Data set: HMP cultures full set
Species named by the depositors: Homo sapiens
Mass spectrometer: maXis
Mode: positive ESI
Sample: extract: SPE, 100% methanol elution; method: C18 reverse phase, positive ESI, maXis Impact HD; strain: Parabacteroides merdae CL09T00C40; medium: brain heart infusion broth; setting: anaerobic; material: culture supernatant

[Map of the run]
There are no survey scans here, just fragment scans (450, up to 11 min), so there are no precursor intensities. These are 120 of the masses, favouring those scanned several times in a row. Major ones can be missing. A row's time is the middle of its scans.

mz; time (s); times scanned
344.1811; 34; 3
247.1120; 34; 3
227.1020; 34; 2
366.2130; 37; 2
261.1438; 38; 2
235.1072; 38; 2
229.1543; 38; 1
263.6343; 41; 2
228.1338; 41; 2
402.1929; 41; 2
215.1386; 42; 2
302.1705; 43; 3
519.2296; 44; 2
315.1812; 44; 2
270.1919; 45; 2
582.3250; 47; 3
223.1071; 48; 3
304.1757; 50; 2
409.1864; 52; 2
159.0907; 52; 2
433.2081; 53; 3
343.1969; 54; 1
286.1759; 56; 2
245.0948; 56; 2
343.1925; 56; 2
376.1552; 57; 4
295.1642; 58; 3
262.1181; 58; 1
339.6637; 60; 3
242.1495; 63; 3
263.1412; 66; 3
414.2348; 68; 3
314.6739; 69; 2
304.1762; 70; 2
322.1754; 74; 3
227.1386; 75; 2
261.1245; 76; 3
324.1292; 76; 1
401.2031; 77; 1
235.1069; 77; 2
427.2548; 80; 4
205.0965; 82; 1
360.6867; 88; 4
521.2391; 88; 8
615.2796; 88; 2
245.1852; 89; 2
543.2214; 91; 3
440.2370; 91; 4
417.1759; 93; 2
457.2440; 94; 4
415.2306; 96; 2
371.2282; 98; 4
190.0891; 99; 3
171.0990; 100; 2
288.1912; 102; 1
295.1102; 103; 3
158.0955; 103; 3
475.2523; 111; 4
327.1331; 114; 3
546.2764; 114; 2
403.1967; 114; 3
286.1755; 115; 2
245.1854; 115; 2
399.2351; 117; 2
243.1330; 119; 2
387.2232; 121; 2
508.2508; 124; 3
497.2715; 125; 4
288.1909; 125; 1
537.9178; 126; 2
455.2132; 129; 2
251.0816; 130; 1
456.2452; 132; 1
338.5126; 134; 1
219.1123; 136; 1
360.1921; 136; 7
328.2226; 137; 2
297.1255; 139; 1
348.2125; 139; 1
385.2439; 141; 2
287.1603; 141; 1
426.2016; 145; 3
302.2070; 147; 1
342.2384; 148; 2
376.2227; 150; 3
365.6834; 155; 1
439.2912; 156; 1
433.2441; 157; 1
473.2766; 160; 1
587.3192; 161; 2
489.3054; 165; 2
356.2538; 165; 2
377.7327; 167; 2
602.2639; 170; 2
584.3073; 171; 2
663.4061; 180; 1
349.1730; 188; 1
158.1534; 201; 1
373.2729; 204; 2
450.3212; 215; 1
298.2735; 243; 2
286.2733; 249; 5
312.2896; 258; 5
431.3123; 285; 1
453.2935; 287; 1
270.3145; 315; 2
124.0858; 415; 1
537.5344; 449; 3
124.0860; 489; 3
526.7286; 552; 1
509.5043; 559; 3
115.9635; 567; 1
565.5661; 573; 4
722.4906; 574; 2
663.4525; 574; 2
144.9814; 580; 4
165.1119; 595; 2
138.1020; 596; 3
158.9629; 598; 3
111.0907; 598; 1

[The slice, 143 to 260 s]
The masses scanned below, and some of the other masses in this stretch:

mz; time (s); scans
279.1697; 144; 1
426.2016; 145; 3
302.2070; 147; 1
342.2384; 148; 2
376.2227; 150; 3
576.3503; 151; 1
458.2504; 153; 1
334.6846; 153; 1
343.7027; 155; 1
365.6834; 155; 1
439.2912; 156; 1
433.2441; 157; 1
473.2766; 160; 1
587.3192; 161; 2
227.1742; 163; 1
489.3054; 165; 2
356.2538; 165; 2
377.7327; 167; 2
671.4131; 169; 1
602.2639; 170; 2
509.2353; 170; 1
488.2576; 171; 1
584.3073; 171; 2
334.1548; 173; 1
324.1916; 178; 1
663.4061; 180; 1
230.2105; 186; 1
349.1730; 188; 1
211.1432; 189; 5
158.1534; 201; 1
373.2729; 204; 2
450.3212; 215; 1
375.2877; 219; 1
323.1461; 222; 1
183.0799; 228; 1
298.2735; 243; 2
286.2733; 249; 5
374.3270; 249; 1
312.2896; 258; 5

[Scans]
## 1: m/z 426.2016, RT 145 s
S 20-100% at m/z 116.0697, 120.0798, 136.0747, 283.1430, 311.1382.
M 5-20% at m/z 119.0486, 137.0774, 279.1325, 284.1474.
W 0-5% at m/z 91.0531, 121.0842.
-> Likely Phe-Tyr-Pro, NC(Cc1ccccc1)C(=O)NC(Cc1ccc(O)cc1)C(=O)N1CCCC1C(=O)O or a close isomer (C23H27N3O5, [M+H]+).
Peak assignments:
m/z 91.0531 C7H7+
m/z 116.0697 C5H10NO2+
m/z 119.0486 C8H7O+
m/z 136.0747 C8H10NO+
m/z 279.1325 C14H19N2O4+
m/z 283.1430 C17H19N2O2+
m/z 311.1382 C18H19N2O3+

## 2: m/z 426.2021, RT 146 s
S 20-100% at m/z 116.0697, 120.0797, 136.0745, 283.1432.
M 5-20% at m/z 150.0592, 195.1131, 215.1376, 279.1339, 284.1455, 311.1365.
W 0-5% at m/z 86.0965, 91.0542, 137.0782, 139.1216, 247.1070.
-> Likely Phe-Tyr-Pro, NC(Cc1ccccc1)C(=O)NC(Cc1ccc(O)cc1)C(=O)N1CCCC1C(=O)O or a close isomer (C23H27N3O5, [M+H]+).
Peak assignments:
m/z 86.0965 C5H12N+
m/z 91.0542 C7H7+
m/z 116.0697 C5H10NO2+
m/z 136.0745 C8H10NO+
m/z 139.1216 C8H15N2+
m/z 195.1131 C10H15N2O2+
m/z 215.1376 C10H19N2O3+
m/z 247.1070 C13H15N2O3+
m/z 279.1339 C14H19N2O4+
m/z 283.1432 C17H19N2O2+
m/z 311.1365 C18H19N2O3+

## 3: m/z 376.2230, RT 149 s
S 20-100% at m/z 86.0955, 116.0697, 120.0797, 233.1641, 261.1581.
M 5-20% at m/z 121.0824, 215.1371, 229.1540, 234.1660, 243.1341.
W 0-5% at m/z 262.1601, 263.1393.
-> Tentatively Leu-Phe-Pro, CC(C)CC(N)C(=O)NC(Cc1ccccc1)C(=O)N1CCCC1C(=O)O or a related isomer (C20H29N3O4, [M+H]+).
Peak assignments:
m/z 86.0955 C5H12N+
m/z 116.0697 C5H10NO2+
m/z 215.1371 C10H19N2O3+
m/z 229.1540 C11H21N2O3+
m/z 233.1641 C14H21N2O+
m/z 243.1341 C11H19N2O4+
m/z 261.1581 C15H21N2O2+
m/z 263.1393 C14H19N2O3+
Structure candidates for C20H29N3O4 [M+H]+, most likely first:
25% Leu-Phe-Pro, CC(C)CC(N)C(=O)NC(Cc1ccccc1)C(=O)N1CCCC1C(=O)O
9% Ile-Phe-Pro, CCC(C)C(N)C(=O)NC(Cc1ccccc1)C(=O)N1CCCC1C(=O)O
4% Phe-Leu-Pro, CC(C)CC(NC(=O)C(N)Cc1ccccc1)C(=O)N1CCCC1C(=O)O
4% Phe-Ile-Pro, CCC(C)C(NC(=O)C(N)Cc1ccccc1)C(=O)N1CCCC1C(=O)O
58% not listed

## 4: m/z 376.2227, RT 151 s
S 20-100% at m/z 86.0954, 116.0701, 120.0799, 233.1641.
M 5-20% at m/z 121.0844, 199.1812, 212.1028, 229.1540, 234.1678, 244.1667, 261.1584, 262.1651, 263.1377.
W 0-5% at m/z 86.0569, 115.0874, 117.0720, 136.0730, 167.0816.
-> Tentatively Leu-Phe-Pro, CC(C)CC(N)C(=O)NC(Cc1ccccc1)C(=O)N1CCCC1C(=O)O or a related isomer (C20H29N3O4, [M+H]+).
Peak assignments:
m/z 86.0954 C5H12N+
m/z 115.0874 C5H11N2O+
m/z 116.0701 C5H10NO2+
m/z 167.0816 C8H11N2O2+
m/z 199.1812 C11H23N2O+
m/z 212.1028 C9H14N3O3+
m/z 229.1540 C11H21N2O3+
m/z 233.1641 C14H21N2O+
m/z 261.1584 C15H21N2O2+
m/z 263.1377 C14H19N2O3+
Structure candidates for C20H29N3O4 [M+H]+, most likely first:
25% Leu-Phe-Pro, CC(C)CC(N)C(=O)NC(Cc1ccccc1)C(=O)N1CCCC1C(=O)O
9% Ile-Phe-Pro, CCC(C)C(N)C(=O)NC(Cc1ccccc1)C(=O)N1CCCC1C(=O)O
4% Phe-Leu-Pro, CC(C)CC(NC(=O)C(N)Cc1ccccc1)C(=O)N1CCCC1C(=O)O
4% Phe-Ile-Pro, CCC(C)C(NC(=O)C(N)Cc1ccccc1)C(=O)N1CCCC1C(=O)O
58% not listed

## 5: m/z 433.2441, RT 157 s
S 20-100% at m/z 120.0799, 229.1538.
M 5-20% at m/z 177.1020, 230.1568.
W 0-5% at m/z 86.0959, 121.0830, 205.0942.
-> Ion C22H33N4O5+, likely [M+H]+ of C22H32N4O5; structure open. Likely class: Polypeptides.
Peak assignments:
m/z 86.0959 C5H12N+
m/z 177.1020 C10H13N2O+
m/z 229.1538 C11H21N2O3+
Structure candidates for C22H32N4O5 [M+H]+, most likely first:
7% CCC(C)C(NC(=O)C1CCCN1C(=O)C(Cc1ccccc1)NC(=O)CN)C(=O)O (in silico)
3% CC(C)CC(NC(=O)C1CCCN1C(=O)C(Cc1ccccc1)NC(=O)CN)C(=O)O (in silico)
90% not listed

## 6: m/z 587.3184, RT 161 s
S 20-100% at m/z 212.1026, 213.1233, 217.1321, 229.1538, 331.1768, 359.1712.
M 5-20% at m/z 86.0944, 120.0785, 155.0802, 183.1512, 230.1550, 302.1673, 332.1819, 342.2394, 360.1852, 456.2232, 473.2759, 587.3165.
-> Ion C29H43N6O7+, likely [M+H]+ of C29H42N6O7; structure open. Likely class: Polypeptides. A better scan would help confirm this.
Peak assignments:
m/z 155.0802 C7H11N2O2+
m/z 212.1026 C9H14N3O3+
m/z 213.1233 C10H17N2O3+
m/z 217.1321 C13H17N2O+
m/z 229.1538 C11H21N2O3+
m/z 302.1673 C8H24N5O7+
m/z 359.1712 C18H23N4O4+
m/z 360.1852 C14H26N5O6+
m/z 473.2759 C25H37N4O5+
m/z 587.3165 precursor
Structure candidates for C29H42N6O7 [M+H]+, most likely first:
10% CC(C)CC(NC(=O)C1CCCN1C(=O)C(Cc1ccccc1)NC(=O)C1CCCN1C(=O)CN)C(=O)NCC(=O)O (in silico)
5% CCC(C)C(NC(=O)C1CCCN1C(=O)C(Cc1ccccc1)NC(=O)C1CCCN1C(=O)CN)C(=O)NCC(=O)O (in silico)
85% not listed

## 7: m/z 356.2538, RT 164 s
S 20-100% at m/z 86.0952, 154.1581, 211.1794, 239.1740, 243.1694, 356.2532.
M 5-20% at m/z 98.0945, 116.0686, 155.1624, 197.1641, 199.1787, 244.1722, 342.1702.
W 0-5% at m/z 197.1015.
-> Ion C18H34N3O4+, likely [M+H]+ of C18H33N3O4; structure open.
Peak assignments:
m/z 86.0952 C5H12N+
m/z 154.1581 C10H20N+
m/z 197.1641 C11H21N2O+
m/z 199.1787 C11H23N2O+
m/z 211.1794 C12H23N2O+
m/z 239.1740 C13H23N2O2+
m/z 243.1694 C12H23N2O3+
m/z 356.2532 precursor

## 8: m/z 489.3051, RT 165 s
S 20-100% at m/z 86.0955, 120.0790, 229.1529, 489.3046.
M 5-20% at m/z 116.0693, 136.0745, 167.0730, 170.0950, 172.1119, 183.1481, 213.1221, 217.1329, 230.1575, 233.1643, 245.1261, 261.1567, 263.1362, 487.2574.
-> Ion C26H41N4O5+, likely [M+H]+ of C26H40N4O5; structure open.
Peak assignments:
m/z 86.0955 C5H12N+
m/z 116.0693 C5H10NO2+
m/z 136.0745 C8H10NO+
m/z 167.0730 C12H9N+•
m/z 170.0950 C12H12N+
m/z 172.1119 C12H14N+
m/z 183.1481 C10H19N2O+
m/z 213.1221 C10H17N2O3+
m/z 217.1329 C13H17N2O+
m/z 229.1529 C11H21N2O3+
m/z 233.1643 C14H21N2O+
m/z 245.1261 C14H17N2O2+
m/z 489.3046 precursor

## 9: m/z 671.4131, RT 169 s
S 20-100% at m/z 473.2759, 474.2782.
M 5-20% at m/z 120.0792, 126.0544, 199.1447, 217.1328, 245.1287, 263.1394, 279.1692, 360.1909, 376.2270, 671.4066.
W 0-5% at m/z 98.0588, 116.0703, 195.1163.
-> Ion C35H55N6O7+, likely [M+H]+ of C35H54N6O7; structure open.
Peak assignments:
m/z 98.0588 C5H8NO+
m/z 116.0703 C5H10NO2+
m/z 126.0544 C6H8NO2+
m/z 195.1163 C15H15+
m/z 199.1447 C10H19N2O2+
m/z 217.1328 C13H17N2O+
m/z 245.1287 C14H17N2O2+
m/z 263.1394 C14H19N2O3+
m/z 279.1692 C15H23N2O3+
m/z 360.1909 C19H26N3O4+
m/z 376.2270 C25H30NO2+
m/z 473.2759 C25H37N4O5+
Structure candidates for C35H54N6O7 [M+H]+, most likely first:
47% CC(C)CC(NC(=O)C(Cc1ccccc1)NC(=O)C1CCCN1C(=O)C1CCCN1C(=O)C(NC(=O)C(N)C(C)C)C(C)C)C(=O)O
3% CCC(C)C(NC(=O)C(Cc1ccccc1)NC(=O)C1CCCN1C(=O)C1CCCN1C(=O)C(NC(=O)C(N)C(C)C)C(C)C)C(=O)O (in silico)
50% not listed

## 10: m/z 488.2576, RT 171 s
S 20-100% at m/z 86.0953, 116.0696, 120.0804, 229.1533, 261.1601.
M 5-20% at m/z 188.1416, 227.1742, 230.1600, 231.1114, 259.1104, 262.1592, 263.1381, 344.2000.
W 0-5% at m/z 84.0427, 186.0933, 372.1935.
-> Best ion formula, uncertain: C25H35N4O6+. What was isolated is the M+1 isotope of that ion.

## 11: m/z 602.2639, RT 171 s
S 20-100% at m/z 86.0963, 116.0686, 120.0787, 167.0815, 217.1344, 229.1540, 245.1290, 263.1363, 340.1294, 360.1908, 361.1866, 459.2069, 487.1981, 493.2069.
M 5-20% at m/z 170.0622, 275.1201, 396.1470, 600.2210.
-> Ion C29H40N5O7S+, likely [M+H]+ of C29H39N5O7S; structure open. A better scan would help confirm this.
Peak assignments:
m/z 86.0963 C5H12N+
m/z 167.0815 C8H11N2O2+
m/z 170.0622 C8H12NOS+
m/z 229.1540 C11H21N2O3+
m/z 245.1290 C14H17N2O2+
m/z 275.1201 C15H19N2OS+
Structure candidates for C29H39N5O7S [M+H]+, most likely first:
19% CSCCC(NC(=O)C1CCC(=O)N1)C(=O)N1CCCC1C(=O)NC(Cc1ccccc1)C(=O)N1CCCC1C(=O)O (in silico)
81% not listed

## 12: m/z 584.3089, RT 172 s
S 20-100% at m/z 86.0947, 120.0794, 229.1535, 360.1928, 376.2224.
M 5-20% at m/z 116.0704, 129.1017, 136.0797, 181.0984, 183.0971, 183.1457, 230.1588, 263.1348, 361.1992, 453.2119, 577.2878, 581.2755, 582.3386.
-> Ion C30H42N5O7+, likely [M+H]+ of C30H41N5O7; structure open. Likely class: Polypeptides. A better scan would help confirm this.
Peak assignments:
m/z 116.0704 C5H10NO2+
m/z 129.1017 C6H13N2O+
m/z 183.0971 C5H15N2O5+
m/z 229.1535 C11H21N2O3+
m/z 263.1348 C9H19N4O5+
m/z 376.2224 C20H30N3O4+
m/z 453.2119 C24H29N4O5+

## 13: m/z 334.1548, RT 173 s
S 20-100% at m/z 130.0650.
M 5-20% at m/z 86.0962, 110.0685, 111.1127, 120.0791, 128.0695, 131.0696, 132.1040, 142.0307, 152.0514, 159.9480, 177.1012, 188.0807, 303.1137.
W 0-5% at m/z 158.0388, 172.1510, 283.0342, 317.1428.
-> Best ion formula, uncertain: C20H20N3O2+.
Peak assignments:
m/z 86.0962 C5H12N+
m/z 128.0695 C6H10NO2+
m/z 130.0650 C9H8N+
m/z 177.1012 C10H13N2O+
m/z 188.0807 C10H10N3O+
m/z 303.1137 C19H15N2O2+ (CH5N lost)

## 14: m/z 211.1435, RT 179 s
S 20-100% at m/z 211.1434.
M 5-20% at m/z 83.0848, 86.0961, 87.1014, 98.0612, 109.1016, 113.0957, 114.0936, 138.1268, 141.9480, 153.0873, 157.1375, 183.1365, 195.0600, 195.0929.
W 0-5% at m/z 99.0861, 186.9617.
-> Tentatively Cyclo(proline-leucine), CC(C)CC1NC(=O)C2CCCN2C1=O or a related isomer (C11H18N2O2, [M+H]+).

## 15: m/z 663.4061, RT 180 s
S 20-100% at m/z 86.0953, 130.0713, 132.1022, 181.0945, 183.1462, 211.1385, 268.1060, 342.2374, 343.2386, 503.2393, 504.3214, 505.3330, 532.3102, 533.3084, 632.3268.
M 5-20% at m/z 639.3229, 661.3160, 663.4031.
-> Low-mass fragments fit 132.1022 C6H14NO2+, 86.0953 C5H12N+.

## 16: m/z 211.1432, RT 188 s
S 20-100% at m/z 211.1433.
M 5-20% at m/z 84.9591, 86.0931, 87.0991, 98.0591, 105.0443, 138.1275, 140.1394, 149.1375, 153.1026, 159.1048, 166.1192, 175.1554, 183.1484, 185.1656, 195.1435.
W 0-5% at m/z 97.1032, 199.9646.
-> Ion C11H19N2O2+, likely [M+H]+ of C11H18N2O2; structure open.

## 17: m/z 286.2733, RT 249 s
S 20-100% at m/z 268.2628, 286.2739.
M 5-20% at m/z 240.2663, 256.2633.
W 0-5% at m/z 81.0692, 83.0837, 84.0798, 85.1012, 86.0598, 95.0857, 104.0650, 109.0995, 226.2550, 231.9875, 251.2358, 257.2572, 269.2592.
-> Ion C17H36NO2+, likely [M+H]+ of C17H35NO2; structure open.
Peak assignments:
m/z 81.0692 C6H9+
m/z 84.0798 C5H10N+
m/z 85.1012 C6H13+
m/z 86.0598 C4H8NO+
m/z 95.0857 C7H11+
m/z 240.2663 C16H34N+ (CH2O2 lost)
m/z 251.2358 C17H31O+ (H2O + NH3 lost)
m/z 256.2633 C16H34NO+ (CH2O lost)
m/z 268.2628 C17H34NO+ (H2O lost)
m/z 286.2739 precursor
Structure candidates for C17H35NO2 [M+H]+, most likely first:
15% 3-dehydro-15-methylhexadecasphinganine, CC(C)CCCCCCCCCCCC(=O)C(N)CO
7% 2-amino-1-hydroxyheptadecan-3-one, CCCCCCCCCCCCCCC(=O)C(N)CO
78% not listed

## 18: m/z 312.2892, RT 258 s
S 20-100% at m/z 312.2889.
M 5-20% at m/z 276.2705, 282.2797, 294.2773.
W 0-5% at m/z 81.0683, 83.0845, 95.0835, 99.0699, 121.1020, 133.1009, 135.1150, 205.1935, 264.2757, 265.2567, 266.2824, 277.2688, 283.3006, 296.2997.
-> Ion formula C19H38NO2+; adduct and structure open.
Peak assignments:
m/z 83.0845 C6H11+
m/z 121.1020 C9H13+
m/z 133.1009 C10H13+
m/z 266.2824 C18H36N+ (CH2O2 lost)
m/z 282.2797 C18H36NO+ (CH2O lost)
m/z 294.2773 C19H36NO+ (H2O lost)
m/z 312.2889 precursor

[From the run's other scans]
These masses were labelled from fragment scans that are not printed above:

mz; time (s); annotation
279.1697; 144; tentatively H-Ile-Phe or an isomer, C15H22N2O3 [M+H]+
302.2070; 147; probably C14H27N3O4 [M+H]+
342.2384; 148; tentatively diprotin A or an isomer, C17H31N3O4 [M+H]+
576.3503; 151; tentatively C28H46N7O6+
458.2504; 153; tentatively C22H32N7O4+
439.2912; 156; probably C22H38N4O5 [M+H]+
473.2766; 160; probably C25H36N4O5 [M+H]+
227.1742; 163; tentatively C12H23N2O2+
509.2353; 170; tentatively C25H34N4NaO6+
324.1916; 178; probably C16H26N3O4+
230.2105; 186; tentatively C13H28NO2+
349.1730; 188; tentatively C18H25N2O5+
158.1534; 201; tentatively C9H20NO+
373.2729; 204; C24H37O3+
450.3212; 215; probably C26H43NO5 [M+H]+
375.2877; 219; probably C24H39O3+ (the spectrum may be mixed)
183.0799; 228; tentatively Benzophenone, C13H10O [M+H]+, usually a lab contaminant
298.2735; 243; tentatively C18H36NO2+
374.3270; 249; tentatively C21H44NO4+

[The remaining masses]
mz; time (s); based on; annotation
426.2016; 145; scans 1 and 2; likely Phe-Tyr-Pro or an isomer, C23H27N3O5 [M+H]+
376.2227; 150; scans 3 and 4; tentatively Leu-Phe-Pro or an isomer, C20H29N3O4 [M+H]+
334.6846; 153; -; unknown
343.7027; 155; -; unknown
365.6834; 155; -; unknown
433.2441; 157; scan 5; probably C22H32N4O5 [M+H]+
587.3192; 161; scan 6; probably C29H42N6O7 [M+H]+
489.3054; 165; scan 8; probably C26H40N4O5 [M+H]+
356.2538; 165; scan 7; probably C18H33N3O4 [M+H]+
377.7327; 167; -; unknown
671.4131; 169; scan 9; probably C35H54N6O7 [M+H]+
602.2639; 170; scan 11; probably C29H39N5O7S [M+H]+
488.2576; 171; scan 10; perhaps an isotope peak of C25H35N4O6+
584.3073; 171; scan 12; probably C30H41N5O7 [M+H]+
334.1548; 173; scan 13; tentatively C20H20N3O2+
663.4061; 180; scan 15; unknown
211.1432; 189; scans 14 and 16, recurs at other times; tentatively Cyclo(proline-leucine) or an isomer, C11H18N2O2 [M+H]+ (perhaps background, or a peak's tail)
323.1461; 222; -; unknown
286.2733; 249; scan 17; probably C17H35NO2 [M+H]+
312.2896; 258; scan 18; C19H38NO2+